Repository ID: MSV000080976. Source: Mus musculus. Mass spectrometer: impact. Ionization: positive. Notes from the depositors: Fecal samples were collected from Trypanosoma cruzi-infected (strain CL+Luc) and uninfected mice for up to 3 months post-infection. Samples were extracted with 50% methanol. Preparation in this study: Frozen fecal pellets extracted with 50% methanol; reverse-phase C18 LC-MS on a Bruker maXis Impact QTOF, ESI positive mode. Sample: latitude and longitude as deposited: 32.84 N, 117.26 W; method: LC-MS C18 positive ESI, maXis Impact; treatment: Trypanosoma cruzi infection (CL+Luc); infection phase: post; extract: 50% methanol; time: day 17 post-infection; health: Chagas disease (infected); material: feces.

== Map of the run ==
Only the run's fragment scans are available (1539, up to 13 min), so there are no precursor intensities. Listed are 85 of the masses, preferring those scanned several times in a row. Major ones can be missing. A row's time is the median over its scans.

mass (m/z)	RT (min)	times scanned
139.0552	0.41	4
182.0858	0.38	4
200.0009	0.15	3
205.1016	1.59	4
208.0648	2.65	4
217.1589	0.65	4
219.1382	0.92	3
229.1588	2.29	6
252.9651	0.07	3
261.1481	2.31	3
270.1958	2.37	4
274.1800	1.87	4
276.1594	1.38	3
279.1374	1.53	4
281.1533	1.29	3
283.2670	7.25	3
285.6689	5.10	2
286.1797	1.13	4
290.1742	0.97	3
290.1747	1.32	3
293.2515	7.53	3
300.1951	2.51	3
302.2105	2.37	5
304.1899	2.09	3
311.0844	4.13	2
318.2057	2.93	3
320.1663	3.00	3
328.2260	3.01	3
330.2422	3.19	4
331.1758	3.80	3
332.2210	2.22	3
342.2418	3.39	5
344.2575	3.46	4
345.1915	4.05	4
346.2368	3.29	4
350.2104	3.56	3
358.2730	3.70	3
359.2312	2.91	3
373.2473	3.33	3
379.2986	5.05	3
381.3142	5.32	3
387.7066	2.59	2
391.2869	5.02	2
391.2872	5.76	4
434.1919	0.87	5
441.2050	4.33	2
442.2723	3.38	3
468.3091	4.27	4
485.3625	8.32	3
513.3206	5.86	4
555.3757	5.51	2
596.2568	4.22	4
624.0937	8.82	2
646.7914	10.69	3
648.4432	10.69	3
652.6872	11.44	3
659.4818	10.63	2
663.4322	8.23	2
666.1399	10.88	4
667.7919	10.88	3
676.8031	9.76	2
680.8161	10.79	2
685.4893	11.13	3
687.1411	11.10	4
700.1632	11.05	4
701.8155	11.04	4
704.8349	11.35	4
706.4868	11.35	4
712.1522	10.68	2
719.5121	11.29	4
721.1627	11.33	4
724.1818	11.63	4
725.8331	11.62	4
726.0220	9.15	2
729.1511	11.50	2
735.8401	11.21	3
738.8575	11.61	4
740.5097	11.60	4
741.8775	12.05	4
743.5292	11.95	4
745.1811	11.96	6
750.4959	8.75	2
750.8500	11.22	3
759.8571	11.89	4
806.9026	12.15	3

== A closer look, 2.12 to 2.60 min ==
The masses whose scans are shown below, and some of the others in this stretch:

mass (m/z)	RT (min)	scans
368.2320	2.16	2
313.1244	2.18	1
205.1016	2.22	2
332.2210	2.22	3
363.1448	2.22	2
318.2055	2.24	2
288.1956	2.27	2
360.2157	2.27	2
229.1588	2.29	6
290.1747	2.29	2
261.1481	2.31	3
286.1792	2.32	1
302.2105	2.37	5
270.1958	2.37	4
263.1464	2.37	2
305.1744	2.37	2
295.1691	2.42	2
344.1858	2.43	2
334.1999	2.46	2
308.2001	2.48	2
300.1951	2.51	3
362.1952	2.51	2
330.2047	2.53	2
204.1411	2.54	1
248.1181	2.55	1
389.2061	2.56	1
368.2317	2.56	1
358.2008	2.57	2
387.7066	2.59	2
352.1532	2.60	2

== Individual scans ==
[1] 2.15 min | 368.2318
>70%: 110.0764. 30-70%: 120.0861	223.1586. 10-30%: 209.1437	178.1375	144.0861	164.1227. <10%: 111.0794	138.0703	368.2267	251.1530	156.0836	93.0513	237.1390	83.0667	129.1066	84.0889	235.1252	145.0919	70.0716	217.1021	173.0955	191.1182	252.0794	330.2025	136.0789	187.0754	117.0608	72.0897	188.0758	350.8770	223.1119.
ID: Likely formula C17H29N5O4 ([M+H]+, ion C17H30N5O4+). Some main peaks are unassigned, so the spectrum may be mixed.

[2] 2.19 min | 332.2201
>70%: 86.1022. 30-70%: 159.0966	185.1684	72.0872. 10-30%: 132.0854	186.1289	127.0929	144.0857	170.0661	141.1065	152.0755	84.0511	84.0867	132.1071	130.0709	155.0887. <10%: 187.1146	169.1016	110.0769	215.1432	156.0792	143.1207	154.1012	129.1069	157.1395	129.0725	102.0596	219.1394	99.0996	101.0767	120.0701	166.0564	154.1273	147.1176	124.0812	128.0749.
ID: The ion is C15H30N3O5+. This scan alone may not settle the call. Some main peaks are unassigned, so the spectrum may be mixed.

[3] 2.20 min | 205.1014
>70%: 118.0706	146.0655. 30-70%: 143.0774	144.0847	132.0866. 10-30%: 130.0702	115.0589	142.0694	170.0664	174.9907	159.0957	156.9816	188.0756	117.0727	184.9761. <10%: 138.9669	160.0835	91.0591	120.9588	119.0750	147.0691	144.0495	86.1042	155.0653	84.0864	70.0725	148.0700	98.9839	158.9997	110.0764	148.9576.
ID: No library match. Ranked ion formulas (unconfirmed): C8H17N2O2S+ 0.73. The first would be C8H16N2O2S as [M+H]+. Under C8H17N2O2S+: assigned ions: 188.0756 C8H14NO2S+, 159.0957 C7H15N2S+, 155.0653 C7H11N2S+, 146.0655 C6H12NOS+, 144.0847 C7H14NS+, 144.0495 C6H10NOS+, 142.0694 C7H12NS+, 130.0702 C6H12NS+, 118.0706 C5H12NS+, 117.0727 C6H13S+, 115.0589 C6H11S+, 91.0591 C4H11S+. Mass differences fit NH3 to 188.0756, CH2O2 to 159.0957, C2H5NO2 to 130.0702.

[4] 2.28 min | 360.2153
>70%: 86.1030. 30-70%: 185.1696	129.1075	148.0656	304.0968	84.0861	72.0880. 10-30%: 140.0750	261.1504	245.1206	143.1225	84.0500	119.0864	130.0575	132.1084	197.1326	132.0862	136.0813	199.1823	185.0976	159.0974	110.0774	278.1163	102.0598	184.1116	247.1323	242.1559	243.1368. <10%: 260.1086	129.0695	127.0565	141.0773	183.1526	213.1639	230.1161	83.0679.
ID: Tentative composition C16H30N3O6+. This scan alone may not settle the call. Some main peaks are unassigned, so the spectrum may be mixed.

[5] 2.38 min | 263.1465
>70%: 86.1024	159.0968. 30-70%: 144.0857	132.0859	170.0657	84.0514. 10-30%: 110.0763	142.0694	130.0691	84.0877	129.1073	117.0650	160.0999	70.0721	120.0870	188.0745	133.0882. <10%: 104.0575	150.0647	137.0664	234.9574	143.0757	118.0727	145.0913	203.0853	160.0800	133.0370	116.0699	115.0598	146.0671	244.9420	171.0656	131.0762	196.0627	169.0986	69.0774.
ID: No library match. No confident formula. Low-mass fragments fit 116.0699 C5H10NO2+.

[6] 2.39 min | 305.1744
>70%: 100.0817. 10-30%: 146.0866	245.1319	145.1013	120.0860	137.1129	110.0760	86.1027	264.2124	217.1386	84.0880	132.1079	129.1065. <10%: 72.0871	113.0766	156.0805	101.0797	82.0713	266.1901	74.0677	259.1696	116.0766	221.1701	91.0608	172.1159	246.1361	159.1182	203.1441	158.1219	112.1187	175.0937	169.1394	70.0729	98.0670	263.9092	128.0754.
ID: Tentative composition C13H25N2O6+. This scan alone may not settle the call. Some main peaks are unassigned, so the spectrum may be mixed.

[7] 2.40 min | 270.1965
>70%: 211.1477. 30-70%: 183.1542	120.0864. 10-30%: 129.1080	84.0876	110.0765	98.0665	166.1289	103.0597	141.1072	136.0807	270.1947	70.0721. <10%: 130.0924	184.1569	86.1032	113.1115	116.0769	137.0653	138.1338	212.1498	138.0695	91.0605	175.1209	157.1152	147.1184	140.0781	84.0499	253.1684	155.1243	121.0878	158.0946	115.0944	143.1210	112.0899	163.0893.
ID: Tentative composition C12H24N5O2+. This scan alone may not settle the call. Some main peaks are unassigned, so the spectrum may be mixed.

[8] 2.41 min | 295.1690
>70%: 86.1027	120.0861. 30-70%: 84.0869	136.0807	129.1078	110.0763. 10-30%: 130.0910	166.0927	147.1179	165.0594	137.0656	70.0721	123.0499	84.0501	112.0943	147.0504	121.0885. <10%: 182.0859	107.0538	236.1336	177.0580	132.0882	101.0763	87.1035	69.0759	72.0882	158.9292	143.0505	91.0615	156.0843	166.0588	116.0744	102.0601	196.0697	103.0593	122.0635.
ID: Tentative composition C15H23N2O4+. This scan alone may not settle the call. Some main peaks are unassigned, so the spectrum may be mixed.

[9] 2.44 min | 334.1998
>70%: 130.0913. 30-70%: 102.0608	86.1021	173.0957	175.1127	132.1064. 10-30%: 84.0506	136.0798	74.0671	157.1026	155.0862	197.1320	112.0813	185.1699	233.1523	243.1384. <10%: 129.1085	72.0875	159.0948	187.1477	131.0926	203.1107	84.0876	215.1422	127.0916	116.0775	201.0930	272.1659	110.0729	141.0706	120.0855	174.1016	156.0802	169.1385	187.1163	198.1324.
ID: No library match. No confident formula. Mass differences fit C3H9NO2 to 243.1384. Low-mass fragments fit 157.1026 C12H13+, 141.0706 C11H9+.

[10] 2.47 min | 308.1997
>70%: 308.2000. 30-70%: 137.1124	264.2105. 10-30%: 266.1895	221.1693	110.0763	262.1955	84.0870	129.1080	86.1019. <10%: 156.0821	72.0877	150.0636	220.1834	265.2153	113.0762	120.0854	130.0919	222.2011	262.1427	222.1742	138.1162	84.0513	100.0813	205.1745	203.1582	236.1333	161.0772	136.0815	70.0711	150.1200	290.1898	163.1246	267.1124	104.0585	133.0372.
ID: Tentative composition C16H26N3O3+. This scan alone may not settle the call.

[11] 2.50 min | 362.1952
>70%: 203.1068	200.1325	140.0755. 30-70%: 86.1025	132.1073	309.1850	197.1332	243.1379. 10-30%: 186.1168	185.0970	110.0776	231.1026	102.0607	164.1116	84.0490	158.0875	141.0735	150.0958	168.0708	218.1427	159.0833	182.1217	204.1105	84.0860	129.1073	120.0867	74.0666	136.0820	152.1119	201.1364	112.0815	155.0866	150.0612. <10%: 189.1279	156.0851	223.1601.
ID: Likely formula C15H27N3O7 ([M+H]+, ion C15H28N3O7+).

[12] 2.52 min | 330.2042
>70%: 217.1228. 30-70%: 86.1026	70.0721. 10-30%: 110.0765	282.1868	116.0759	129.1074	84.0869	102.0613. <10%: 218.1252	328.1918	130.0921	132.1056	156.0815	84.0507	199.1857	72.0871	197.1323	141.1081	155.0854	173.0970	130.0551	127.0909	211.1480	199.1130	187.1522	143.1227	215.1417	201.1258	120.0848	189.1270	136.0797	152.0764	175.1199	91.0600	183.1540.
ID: Likely formula C15H27N3O5 ([M+H]+, ion C15H28N3O5+). Some main peaks are unassigned, so the spectrum may be mixed.

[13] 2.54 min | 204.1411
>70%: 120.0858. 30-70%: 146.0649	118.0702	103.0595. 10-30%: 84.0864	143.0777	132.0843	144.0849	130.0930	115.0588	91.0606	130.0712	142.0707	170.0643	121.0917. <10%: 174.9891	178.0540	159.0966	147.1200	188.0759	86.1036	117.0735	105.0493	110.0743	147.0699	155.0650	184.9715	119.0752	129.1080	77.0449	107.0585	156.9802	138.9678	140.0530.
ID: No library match. Ranked ion formulas (unconfirmed): C10H22NOS+ 0.27.

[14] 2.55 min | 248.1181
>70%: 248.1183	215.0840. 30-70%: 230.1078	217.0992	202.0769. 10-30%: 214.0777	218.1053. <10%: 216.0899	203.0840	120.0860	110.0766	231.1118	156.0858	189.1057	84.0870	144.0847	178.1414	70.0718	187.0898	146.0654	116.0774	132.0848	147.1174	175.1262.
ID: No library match. No confident formula. Mass differences fit H2O to 230.1078, C2H6O to 202.0769.

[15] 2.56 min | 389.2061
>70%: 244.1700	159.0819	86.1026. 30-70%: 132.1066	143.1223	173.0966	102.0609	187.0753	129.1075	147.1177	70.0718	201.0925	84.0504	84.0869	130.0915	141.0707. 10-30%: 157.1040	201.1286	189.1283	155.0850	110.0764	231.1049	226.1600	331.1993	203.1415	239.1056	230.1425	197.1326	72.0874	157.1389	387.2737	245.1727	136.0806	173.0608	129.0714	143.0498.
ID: Likely formula C16H28N4O7 ([M+H]+, ion C16H29N4O7+). This scan alone may not settle the call.
Peak formulas, by exact mass:
  331.1993 = C14H27N4O5+ (loss of C2H2O2)
  239.1056 = C11H15N2O4+
  231.1049 = C14H15O3+
  203.1415 = C9H19N2O3+
  201.1286 = C14H17O+
  201.0925 = C13H13O2+
  189.1283 = C13H17O+
  173.0966 = C12H13O+
  173.0608 = C11H9O2+
  159.0819 = C11H11O+
  155.0850 = C12H11+
  147.1177 = C11H15+
  143.0498 = C10H7O+
  141.0707 = C11H9+
  129.0714 = C10H9+
Chance of each structure for C16H28N4O7 [M+H]+:
  Gln-Glu-Ile, CCC(C)C(NC(=O)C(CCC(=O)O)NC(=O)C(N)CCC(N)=O)C(=O)O (0.05)
  Gln-Glu-Leu, CC(C)CC(NC(=O)C(CCC(=O)O)NC(=O)C(N)CCC(N)=O)C(=O)O (0.04)
  Glu-Gln-Leu, CC(C)CC(NC(=O)C(CCC(N)=O)NC(=O)C(N)CCC(=O)O)C(=O)O (0.03)
  none of these (0.88)

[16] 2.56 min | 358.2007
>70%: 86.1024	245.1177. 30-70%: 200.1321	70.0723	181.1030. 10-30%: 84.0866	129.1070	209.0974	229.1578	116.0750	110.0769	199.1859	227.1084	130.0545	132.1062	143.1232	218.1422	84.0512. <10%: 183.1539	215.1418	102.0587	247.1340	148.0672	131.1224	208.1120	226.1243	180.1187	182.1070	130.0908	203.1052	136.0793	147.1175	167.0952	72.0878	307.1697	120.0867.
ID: Tentative composition C16H28N3O6+. This scan alone may not settle the call. Some main peaks are unassigned, so the spectrum may be mixed.

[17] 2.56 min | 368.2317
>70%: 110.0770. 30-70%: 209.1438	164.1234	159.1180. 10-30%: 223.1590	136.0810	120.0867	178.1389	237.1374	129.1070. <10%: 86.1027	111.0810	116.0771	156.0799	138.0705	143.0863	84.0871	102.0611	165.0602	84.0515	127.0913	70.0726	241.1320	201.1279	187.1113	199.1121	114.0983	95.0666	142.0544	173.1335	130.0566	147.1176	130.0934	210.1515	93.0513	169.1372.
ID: The ion is C17H30N5O4+. Some main peaks are unassigned, so the spectrum may be mixed.

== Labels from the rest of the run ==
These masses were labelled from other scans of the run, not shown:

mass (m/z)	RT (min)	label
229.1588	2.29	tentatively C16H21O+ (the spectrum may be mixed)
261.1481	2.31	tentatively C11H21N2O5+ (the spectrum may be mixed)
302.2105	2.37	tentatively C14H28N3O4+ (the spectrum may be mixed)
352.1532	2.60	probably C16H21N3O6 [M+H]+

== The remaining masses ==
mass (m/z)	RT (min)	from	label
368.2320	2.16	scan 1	probably C17H29N5O4 [M+H]+ (the spectrum may be mixed)
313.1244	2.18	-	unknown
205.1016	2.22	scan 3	unknown
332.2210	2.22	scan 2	probably C15H30N3O5+ (the spectrum may be mixed)
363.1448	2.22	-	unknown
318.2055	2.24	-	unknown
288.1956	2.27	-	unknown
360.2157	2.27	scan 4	tentatively C16H30N3O6+ (the spectrum may be mixed)
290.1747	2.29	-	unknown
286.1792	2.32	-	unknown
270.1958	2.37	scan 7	tentatively C12H24N5O2+ (the spectrum may be mixed)
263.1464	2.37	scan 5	unknown
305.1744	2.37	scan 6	tentatively C13H25N2O6+ (the spectrum may be mixed)
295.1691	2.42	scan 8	tentatively C15H23N2O4+ (the spectrum may be mixed)
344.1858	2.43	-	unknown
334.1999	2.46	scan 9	unknown
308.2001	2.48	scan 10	tentatively C16H26N3O3+
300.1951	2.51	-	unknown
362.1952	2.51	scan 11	probably C15H27N3O7 [M+H]+
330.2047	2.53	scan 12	probably C15H27N3O5 [M+H]+ (the spectrum may be mixed)
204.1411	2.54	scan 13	unknown
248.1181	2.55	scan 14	unknown
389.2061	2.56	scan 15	probably C16H28N4O7 [M+H]+
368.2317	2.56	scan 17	probably C17H30N5O4+ (the spectrum may be mixed)
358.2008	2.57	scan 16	tentatively C16H28N3O6+ (the spectrum may be mixed)
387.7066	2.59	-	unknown